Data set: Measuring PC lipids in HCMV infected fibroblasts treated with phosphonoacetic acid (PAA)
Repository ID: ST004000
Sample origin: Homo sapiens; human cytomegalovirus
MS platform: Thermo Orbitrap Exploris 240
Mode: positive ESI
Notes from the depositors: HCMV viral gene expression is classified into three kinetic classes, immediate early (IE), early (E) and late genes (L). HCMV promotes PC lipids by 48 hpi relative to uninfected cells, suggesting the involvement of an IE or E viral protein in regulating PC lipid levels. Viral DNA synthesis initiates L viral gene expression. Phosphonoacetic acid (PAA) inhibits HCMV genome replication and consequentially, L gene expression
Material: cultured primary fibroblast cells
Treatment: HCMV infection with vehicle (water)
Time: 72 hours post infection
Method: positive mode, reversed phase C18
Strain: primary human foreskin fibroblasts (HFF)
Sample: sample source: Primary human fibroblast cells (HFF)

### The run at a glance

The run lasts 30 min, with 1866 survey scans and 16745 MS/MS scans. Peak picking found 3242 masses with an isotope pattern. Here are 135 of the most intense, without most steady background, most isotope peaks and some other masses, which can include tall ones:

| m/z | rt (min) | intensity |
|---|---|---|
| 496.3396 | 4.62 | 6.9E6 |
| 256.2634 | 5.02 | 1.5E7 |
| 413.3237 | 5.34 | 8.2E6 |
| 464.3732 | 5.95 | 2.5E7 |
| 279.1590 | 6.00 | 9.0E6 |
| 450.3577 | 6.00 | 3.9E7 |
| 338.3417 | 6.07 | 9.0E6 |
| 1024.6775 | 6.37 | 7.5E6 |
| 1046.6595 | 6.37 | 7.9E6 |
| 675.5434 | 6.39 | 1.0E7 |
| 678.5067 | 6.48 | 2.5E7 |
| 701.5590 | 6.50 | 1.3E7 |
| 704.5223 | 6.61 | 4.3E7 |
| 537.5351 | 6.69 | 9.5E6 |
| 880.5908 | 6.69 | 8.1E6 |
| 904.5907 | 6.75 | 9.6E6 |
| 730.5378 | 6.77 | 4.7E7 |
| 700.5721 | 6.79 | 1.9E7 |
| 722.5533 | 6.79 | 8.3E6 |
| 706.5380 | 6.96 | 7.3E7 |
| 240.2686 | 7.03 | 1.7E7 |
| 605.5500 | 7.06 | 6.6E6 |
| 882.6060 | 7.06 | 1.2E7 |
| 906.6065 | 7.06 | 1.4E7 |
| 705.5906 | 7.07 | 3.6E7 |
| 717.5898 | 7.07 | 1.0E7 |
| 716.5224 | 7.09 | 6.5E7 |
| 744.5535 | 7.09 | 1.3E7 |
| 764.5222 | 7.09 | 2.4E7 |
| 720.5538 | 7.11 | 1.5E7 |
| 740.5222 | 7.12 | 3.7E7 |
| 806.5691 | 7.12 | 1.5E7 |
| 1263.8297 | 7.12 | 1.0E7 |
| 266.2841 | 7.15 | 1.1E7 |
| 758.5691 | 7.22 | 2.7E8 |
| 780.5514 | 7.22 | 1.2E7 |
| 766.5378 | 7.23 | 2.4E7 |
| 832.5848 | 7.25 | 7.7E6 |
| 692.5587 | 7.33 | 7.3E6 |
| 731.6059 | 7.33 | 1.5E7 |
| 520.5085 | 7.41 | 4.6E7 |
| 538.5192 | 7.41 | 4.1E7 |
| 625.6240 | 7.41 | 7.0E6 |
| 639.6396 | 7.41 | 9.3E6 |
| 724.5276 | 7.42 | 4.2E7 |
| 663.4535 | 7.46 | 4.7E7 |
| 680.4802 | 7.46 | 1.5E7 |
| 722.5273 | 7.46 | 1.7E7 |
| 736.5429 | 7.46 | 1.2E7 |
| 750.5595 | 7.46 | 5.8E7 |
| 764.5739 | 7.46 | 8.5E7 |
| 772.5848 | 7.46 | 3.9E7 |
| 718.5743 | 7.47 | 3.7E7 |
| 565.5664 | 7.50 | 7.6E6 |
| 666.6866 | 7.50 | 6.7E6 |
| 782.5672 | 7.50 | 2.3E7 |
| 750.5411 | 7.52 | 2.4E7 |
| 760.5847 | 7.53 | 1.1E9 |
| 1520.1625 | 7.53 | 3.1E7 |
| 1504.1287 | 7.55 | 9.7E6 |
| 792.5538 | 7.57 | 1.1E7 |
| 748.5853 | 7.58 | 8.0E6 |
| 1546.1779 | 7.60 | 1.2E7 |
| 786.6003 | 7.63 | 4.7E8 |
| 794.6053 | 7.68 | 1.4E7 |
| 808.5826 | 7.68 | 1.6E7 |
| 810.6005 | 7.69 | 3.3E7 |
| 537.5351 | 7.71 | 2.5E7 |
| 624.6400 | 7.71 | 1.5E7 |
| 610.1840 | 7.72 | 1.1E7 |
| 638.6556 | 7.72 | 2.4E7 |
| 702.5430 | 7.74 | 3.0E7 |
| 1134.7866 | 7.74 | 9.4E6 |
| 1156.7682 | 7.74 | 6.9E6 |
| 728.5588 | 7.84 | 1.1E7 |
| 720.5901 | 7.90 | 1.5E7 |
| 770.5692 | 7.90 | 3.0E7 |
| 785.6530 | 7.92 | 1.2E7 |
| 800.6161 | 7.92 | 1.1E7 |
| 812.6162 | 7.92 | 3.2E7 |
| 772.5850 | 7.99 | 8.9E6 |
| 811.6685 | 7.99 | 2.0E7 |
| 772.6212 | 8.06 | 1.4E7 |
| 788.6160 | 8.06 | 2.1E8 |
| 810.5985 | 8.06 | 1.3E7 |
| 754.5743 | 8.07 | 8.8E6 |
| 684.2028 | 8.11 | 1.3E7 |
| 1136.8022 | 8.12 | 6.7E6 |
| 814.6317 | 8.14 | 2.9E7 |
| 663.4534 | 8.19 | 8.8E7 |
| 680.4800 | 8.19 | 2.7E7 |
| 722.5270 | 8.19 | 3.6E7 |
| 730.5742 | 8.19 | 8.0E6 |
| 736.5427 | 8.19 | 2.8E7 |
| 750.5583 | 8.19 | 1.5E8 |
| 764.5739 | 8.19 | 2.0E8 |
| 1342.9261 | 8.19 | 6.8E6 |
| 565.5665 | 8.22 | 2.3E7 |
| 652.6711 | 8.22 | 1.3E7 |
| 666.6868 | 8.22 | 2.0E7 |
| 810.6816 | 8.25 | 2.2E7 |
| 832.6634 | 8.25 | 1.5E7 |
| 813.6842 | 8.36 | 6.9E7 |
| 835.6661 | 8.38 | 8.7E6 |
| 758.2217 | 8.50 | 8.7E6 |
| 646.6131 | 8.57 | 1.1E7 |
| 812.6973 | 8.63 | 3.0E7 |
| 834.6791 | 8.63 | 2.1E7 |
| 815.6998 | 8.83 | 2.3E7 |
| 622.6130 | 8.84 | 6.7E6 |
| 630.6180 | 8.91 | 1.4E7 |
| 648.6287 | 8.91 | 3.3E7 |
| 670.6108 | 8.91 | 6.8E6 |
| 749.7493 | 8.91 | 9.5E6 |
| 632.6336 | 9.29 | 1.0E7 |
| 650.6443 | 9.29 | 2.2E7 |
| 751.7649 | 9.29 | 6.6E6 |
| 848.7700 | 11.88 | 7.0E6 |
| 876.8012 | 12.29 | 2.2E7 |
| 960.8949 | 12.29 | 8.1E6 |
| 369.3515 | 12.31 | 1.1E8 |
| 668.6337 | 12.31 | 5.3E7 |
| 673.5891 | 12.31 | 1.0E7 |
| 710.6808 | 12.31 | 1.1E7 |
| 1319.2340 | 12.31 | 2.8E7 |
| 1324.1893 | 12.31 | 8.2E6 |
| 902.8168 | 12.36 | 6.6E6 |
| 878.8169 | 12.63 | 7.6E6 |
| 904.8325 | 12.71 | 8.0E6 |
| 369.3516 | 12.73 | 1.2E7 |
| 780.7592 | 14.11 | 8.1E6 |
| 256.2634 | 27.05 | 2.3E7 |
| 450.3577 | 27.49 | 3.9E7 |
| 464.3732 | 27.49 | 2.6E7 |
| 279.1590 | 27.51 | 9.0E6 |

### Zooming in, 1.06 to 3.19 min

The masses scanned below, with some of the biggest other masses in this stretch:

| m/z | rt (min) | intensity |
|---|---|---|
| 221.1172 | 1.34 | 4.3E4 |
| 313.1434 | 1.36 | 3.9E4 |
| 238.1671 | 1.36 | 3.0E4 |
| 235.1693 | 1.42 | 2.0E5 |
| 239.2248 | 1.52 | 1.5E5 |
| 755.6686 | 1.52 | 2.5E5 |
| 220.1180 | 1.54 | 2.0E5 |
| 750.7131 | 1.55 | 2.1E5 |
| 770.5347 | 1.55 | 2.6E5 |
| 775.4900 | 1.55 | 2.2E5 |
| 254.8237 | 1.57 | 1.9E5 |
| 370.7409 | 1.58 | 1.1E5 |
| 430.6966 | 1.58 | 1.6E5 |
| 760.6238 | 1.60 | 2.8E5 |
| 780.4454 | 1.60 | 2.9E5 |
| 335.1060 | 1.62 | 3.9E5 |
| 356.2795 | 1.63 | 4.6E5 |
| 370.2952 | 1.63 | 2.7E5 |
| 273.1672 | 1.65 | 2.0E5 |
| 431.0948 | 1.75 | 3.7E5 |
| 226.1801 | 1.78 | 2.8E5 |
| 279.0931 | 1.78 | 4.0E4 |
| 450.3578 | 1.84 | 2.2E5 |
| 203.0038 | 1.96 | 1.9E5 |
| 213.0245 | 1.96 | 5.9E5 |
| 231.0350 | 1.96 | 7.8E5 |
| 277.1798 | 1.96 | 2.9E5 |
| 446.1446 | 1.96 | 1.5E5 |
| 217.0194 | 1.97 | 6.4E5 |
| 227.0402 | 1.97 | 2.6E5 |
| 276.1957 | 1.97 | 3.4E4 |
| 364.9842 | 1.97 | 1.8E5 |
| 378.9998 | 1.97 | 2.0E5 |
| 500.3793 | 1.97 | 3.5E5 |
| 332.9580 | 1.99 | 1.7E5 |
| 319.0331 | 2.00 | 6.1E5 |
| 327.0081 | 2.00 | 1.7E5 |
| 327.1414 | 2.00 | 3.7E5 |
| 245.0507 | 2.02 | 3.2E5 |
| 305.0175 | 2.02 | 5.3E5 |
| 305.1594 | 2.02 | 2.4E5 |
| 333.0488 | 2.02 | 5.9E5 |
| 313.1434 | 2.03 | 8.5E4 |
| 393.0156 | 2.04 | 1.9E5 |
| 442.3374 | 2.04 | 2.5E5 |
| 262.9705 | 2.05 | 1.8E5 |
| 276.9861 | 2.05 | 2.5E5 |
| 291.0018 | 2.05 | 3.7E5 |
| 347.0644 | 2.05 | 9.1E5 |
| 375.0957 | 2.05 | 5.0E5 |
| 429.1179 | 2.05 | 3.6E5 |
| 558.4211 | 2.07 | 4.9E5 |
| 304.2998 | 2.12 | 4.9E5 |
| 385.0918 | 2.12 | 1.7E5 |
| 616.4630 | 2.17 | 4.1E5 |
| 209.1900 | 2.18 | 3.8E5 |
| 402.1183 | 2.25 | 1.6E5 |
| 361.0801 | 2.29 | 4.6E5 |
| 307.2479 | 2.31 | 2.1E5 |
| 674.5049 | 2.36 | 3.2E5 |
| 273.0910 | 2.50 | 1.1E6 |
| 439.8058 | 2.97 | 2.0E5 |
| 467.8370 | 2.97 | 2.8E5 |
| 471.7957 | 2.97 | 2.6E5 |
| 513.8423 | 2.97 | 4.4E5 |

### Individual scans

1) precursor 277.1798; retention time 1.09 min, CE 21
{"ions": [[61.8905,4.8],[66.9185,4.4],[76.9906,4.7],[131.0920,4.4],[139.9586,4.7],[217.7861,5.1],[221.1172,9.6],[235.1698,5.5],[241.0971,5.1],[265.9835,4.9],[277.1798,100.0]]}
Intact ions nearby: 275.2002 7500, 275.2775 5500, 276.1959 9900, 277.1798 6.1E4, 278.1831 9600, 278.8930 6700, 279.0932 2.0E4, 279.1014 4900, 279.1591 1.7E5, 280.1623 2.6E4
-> Best ion formula, uncertain: C17H25O3+.

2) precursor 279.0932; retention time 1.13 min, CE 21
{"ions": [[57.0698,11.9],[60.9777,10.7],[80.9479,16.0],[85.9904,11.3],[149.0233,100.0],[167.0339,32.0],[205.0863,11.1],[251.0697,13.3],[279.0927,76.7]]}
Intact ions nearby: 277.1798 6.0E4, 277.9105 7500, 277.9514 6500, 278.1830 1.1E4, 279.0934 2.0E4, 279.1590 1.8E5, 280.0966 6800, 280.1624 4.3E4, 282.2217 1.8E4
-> Best ion formula, uncertain: C18H16OP+. This spectrum alone may not be enough to confirm it. Some main peaks are unassigned, so the spectrum may be mixed. The spectrum may be mixed.

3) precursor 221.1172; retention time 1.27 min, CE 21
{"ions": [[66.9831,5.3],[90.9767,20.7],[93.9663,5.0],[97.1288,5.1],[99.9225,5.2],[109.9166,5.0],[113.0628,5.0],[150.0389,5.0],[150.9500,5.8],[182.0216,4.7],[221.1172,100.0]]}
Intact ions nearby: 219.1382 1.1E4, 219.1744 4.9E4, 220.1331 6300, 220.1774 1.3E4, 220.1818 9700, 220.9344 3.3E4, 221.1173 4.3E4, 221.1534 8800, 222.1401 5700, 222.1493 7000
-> Best ion formula, uncertain: C13H17O3+. Possibly formed in the source.

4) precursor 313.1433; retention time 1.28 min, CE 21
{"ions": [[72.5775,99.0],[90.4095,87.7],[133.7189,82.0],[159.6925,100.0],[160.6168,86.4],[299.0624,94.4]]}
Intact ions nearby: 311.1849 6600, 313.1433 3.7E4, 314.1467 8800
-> Composition C19H21O4+; not identified further. A better scan would help confirm this. Some main peaks are unassigned, so the spectrum may be mixed.

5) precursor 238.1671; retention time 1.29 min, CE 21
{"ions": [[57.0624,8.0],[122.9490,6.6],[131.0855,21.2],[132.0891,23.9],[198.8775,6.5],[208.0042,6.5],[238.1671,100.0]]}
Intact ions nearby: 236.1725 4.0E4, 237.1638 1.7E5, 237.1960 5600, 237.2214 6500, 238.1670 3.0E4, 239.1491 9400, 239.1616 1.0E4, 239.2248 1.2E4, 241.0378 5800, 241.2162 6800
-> Composition C18H21+; not identified further. What was isolated is the M+1 isotope of that ion.

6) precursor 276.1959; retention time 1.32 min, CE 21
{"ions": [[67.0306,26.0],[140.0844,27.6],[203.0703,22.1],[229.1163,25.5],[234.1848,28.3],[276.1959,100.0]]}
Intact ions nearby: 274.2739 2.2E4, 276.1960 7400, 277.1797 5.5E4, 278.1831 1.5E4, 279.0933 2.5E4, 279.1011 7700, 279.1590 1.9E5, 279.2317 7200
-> Best ion formula, uncertain: C17H26NO2+.

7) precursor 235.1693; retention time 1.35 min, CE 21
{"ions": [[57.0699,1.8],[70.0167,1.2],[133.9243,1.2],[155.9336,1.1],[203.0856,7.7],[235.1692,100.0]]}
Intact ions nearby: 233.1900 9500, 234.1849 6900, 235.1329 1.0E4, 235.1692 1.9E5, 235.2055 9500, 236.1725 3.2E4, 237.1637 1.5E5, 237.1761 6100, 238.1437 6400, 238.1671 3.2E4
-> Best ion formula, uncertain: C15H23O2+. A better scan would help confirm this.

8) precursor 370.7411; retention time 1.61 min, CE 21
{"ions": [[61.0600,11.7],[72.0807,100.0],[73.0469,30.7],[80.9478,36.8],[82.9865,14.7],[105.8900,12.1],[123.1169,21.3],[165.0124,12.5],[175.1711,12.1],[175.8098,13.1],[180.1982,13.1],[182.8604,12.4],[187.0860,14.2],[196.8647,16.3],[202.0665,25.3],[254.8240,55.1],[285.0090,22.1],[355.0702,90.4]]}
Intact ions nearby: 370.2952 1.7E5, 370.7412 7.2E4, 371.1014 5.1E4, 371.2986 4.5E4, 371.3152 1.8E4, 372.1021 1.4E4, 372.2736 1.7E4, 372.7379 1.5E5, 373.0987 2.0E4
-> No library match. No formula scored well. The spectrum may be mixed.

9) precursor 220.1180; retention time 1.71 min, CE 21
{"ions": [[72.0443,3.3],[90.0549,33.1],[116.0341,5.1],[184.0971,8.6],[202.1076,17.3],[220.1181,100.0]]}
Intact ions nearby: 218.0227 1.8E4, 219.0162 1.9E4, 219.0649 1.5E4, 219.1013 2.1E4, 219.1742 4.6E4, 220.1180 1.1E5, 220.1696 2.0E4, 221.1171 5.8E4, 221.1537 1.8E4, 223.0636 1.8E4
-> [M+H]+, C9H17NO5, CC(C)(CO)C(O)C(=O)NCCC(=O)O, pantothenic acid [level 2].
Peak assignments:
- 72.0443 C3H6NO+ (C6H12O4 lost)
- 90.0549 C3H8NO2+ (C6H10O3 lost)
- 116.0341 C4H6NO3+ (C5H12O2 lost)
- 184.0971 C9H14NO3+ (2 H2O lost)
- 202.1076 C9H16NO4+ (H2O lost)
- 220.1181 C9H18NO5+ precursor

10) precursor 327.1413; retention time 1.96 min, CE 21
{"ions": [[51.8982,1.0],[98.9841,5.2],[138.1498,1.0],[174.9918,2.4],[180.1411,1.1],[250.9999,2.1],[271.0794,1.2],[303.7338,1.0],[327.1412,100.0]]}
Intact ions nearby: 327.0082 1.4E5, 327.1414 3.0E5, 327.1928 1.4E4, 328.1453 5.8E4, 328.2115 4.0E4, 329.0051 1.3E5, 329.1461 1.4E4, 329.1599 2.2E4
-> Best ion formula, uncertain: C14H24NaO7+. This spectrum alone may not be enough to confirm it.

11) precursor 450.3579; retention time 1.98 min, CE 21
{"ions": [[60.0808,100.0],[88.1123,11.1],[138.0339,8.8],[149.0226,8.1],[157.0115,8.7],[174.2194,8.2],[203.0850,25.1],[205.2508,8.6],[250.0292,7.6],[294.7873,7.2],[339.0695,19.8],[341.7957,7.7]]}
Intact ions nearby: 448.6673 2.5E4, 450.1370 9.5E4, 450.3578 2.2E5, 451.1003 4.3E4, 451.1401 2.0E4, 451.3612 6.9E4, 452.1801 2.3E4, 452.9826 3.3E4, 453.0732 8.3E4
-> Best ion formula, uncertain: C27H48NO4+.
Peak assignments:
- 60.0808 C3H10N+
- 88.1123 C5H14N+
- 149.0226 C8H5O3+

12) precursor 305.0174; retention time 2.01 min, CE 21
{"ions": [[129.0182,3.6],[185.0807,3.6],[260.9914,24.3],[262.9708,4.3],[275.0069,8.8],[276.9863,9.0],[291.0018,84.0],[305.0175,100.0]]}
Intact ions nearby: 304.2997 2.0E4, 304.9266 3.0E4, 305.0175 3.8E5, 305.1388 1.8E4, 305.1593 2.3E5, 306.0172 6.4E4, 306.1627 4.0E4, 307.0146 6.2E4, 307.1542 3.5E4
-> Likely metal adduct ion.

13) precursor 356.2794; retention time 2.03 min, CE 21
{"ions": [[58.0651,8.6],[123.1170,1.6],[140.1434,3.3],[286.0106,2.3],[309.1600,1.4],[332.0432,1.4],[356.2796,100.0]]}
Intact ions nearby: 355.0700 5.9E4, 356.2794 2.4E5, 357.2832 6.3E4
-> C20H38NO4+; most likely C20H37NO4 as [M+H]+. No structure assigned. Class: Fatty Acyls.
Peak assignments:
- 58.0651 C3H8N+
- 123.1170 C9H15+
- 140.1434 C9H18N+
- 356.2796 C20H38NO4+ precursor

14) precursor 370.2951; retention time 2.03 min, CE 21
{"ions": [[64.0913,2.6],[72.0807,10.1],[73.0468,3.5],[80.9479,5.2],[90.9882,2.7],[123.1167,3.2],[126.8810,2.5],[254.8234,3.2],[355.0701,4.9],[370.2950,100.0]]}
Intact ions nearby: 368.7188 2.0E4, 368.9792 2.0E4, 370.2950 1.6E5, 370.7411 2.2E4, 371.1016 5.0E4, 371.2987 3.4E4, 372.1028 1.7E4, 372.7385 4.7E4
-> Best ion formula, uncertain: C21H40NO4+.

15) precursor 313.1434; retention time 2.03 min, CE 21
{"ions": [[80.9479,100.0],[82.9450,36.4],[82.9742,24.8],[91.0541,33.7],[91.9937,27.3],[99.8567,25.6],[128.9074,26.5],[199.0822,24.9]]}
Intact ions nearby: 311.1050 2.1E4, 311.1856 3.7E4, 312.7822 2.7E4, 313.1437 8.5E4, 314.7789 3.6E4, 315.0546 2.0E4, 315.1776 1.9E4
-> Best ion formula, uncertain: C19H21O4+. A better scan would help confirm this. Some main peaks are unassigned, so the spectrum may be mixed.

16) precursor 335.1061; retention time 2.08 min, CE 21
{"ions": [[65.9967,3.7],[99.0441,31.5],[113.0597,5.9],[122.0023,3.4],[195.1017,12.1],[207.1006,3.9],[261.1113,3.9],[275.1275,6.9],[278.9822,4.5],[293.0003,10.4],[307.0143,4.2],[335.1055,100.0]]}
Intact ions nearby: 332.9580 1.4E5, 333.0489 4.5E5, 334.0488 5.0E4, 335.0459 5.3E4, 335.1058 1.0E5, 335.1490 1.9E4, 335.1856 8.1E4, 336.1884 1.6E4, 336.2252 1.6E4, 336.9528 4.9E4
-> [M+H]+ of C16H18N2O4S; a weak lead is Penicillin G, CC1(C)SC2C(NC(=O)Cc3ccccc3)C(=O)N2C1C(=O)O or something close to it. A better scan would help confirm this. The spectrum may be mixed.
Peak assignments:
- 65.9967 C3NO+
- 99.0441 C5H7O2+
- 113.0597 C6H9O2+
- 195.1017 C11H15O3+ (C5H4N2OS lost)
- 207.1006 C12H15O3+ (C4H4N2OS lost)
- 261.1113 C15H17O4+ (CH2N2S lost)
- 275.1275 C16H19O4+ (N2S lost)
- 335.1055 C16H19N2O4S+ precursor

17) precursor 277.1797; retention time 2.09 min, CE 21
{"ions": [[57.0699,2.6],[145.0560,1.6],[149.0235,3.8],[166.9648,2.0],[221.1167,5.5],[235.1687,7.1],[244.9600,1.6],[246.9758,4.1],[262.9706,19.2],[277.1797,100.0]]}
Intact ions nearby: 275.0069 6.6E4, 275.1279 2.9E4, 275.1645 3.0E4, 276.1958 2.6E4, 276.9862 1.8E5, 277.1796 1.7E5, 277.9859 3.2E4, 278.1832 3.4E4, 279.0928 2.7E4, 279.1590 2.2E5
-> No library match. No formula scored well. Losses from the precursor: C2H2O to 235.1687. The spectrum may be mixed.

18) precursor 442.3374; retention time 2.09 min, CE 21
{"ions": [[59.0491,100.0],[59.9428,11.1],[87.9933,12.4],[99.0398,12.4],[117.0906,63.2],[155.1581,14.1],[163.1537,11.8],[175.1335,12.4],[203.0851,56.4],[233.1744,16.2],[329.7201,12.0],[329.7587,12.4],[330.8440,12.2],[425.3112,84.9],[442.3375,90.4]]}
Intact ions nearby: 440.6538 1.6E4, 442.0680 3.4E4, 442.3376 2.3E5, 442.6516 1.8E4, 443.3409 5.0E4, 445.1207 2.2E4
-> [M+NH4]+ of C21H44O8; best candidate, uncertain: PPG (7), CC(O)COC(C)COC(C)COC(C)COC(C)COC(C)COC(C)CO. Class: Organooxygen compounds.
Possible structures for C21H44O8 [M+NH4]+ (probability):
- PPG (7), CC(O)COC(C)COC(C)COC(C)COC(C)COC(C)COC(C)CO 0.57
- OCCCOCCCOCCCOCCCOCCCOCCCOCCCO 0.04
- something else 0.39
Peak assignments:
- 59.0491 C3H7O+
- 117.0906 C6H13O2+
- 175.1335 C9H19O3+
- 233.1744 C12H25O4+
- 425.3112 C21H45O8+ (NH3 lost)
- 442.3375 C21H48NO8+ precursor

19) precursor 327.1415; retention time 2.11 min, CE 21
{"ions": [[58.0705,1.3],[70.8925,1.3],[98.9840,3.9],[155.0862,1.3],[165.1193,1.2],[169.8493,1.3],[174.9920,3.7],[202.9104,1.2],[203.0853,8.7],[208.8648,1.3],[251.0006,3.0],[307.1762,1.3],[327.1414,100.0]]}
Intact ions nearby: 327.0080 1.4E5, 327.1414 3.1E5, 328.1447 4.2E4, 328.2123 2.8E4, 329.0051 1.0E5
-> Best ion formula, uncertain: C14H24NaO7+. This spectrum alone may not be enough to confirm it.

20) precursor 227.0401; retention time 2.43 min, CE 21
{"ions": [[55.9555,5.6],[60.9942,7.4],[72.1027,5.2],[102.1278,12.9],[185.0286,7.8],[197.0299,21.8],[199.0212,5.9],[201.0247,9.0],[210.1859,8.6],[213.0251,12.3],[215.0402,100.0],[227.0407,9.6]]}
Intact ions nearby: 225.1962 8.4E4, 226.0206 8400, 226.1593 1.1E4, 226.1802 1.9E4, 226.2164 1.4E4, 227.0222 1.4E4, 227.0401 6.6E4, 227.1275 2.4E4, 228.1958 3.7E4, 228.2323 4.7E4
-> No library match. Ranked ion formulas (unconfirmed): C10H12ClN2S+, score 0.31. Losses from the precursor: CH2O to 197.0299.

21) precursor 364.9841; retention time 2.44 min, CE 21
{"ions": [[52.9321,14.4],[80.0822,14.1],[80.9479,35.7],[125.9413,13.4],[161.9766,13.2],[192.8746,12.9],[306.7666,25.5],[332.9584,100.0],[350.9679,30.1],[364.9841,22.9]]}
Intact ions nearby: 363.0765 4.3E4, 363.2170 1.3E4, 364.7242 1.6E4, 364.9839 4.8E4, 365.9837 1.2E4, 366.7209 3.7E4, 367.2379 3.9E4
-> Likely inorganic or metal-containing ion.

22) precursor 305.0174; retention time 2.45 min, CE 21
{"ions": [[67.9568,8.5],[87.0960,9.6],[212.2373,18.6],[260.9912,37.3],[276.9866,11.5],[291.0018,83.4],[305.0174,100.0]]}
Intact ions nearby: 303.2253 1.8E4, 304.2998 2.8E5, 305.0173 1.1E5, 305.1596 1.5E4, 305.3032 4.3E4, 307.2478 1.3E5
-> Likely metal adduct ion. A better scan would help confirm this.

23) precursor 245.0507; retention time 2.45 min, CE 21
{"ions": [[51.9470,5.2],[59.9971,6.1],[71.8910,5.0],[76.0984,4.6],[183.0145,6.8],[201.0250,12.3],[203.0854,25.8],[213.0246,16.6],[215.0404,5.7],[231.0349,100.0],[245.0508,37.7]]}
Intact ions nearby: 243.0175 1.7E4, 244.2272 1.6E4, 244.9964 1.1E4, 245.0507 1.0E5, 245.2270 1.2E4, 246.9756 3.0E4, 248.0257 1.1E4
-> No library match. Ranked ion formulas (unconfirmed): C10H14ClN2OS+, score 0.17; C9H14N2O2PS+, score 0.09. Losses from the precursor: CH4O to 213.0246.

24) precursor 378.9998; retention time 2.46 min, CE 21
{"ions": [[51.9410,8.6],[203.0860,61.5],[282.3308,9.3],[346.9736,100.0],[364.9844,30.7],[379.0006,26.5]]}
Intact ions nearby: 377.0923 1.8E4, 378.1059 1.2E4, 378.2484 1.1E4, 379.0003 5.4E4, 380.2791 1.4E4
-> Likely inorganic or metal-containing ion.

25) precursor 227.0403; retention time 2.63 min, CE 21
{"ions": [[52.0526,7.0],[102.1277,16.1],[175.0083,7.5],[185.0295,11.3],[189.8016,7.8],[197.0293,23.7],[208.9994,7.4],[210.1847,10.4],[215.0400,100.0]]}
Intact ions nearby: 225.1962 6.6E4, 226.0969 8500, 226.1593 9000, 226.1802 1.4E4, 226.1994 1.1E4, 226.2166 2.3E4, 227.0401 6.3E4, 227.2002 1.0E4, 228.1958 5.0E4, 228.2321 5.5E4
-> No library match. No formula scored well. Losses from the precursor: CH2O to 197.0293, C2H2O to 185.0295.

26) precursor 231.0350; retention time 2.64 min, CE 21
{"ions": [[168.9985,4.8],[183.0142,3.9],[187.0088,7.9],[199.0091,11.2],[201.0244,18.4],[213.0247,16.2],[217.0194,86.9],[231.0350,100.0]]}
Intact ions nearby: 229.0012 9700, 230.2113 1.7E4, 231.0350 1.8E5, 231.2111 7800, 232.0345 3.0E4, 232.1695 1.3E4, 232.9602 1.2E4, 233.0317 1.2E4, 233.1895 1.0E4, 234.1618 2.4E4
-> Likely metal adduct ion.

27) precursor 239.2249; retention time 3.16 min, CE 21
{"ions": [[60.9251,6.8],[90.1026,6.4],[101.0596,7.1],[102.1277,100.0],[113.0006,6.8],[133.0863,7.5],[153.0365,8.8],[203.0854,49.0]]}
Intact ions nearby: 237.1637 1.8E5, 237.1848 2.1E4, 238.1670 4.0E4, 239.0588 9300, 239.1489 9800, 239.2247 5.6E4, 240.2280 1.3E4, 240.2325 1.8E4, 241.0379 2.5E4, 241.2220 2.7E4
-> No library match. No formula scored well.

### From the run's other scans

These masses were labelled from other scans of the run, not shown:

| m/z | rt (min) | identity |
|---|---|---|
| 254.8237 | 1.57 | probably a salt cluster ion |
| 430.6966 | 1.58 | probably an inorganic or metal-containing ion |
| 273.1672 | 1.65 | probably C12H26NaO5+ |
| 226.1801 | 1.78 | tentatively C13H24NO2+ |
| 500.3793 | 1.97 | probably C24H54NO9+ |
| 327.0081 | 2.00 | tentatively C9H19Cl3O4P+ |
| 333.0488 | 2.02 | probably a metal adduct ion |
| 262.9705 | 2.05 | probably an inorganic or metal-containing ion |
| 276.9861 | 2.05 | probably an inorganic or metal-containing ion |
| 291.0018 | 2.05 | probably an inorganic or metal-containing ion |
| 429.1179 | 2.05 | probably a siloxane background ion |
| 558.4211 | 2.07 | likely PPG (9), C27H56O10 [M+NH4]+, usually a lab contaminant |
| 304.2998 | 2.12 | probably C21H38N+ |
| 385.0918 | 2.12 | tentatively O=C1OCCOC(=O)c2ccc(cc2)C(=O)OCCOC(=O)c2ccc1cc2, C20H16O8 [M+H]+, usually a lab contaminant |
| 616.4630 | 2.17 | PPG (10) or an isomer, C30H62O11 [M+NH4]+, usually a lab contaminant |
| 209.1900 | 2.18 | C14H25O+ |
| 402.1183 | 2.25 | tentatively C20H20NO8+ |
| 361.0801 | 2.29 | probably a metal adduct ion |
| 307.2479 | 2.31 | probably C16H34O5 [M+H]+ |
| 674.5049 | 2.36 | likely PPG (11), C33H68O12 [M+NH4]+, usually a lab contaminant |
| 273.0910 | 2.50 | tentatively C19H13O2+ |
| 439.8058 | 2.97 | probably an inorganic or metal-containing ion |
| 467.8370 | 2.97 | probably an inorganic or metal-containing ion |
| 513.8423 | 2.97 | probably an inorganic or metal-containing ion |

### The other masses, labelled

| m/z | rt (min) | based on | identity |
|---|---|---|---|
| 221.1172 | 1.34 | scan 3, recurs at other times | tentatively C13H17O3+ (perhaps background, or a peak's tail) |
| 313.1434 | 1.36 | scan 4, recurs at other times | probably C19H21O4+ (the spectrum may be mixed) (perhaps background, or a peak's tail) |
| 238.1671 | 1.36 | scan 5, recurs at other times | perhaps an isotope peak of C18H21+ (perhaps background, or a peak's tail) |
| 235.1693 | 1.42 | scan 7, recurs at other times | tentatively C15H23O2+ (perhaps background, or a peak's tail) |
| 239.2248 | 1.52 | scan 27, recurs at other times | not assigned (perhaps background, or a peak's tail) |
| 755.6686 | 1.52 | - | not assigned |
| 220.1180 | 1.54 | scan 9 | putatively pantothenic acid, C9H17NO5 [M+H]+ |
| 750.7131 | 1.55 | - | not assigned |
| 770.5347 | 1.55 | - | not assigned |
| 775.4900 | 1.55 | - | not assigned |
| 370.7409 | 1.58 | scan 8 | not assigned |
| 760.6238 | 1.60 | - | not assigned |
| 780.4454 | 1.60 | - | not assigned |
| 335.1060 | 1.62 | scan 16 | tentatively Penicillin G or an isomer, C16H18N2O4S [M+H]+ (the spectrum may be mixed) |
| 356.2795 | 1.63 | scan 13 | probably C20H37NO4 [M+H]+ |
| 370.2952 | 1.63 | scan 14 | tentatively C21H40NO4+ |
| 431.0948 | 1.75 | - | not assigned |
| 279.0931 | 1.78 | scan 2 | tentatively C18H16OP+ (the spectrum may be mixed) |
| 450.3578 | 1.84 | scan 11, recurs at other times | tentatively C27H48NO4+ (perhaps background, or a peak's tail) |
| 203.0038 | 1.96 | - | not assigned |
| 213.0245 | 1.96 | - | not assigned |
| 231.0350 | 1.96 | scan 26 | probably a metal adduct ion |
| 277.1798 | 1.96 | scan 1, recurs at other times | tentatively C17H25O3+ (perhaps background, or a peak's tail) |
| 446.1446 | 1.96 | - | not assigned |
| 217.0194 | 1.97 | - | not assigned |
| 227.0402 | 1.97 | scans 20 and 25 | not assigned |
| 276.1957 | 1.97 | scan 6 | tentatively C17H26NO2+ |
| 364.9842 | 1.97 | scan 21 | probably an inorganic or metal-containing ion |
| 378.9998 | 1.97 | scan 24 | probably an inorganic or metal-containing ion |
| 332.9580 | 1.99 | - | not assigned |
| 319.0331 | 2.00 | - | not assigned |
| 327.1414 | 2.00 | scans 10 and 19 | tentatively C14H24NaO7+ |
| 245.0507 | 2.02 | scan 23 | not assigned |
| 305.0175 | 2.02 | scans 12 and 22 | probably a metal adduct ion |
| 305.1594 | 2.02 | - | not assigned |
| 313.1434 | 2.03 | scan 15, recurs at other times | tentatively C19H21O4+ (the spectrum may be mixed) (perhaps background, or a peak's tail) |
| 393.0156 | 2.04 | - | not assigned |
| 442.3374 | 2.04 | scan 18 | tentatively PPG (7), C21H44O8 [M+NH4]+, usually a lab contaminant |
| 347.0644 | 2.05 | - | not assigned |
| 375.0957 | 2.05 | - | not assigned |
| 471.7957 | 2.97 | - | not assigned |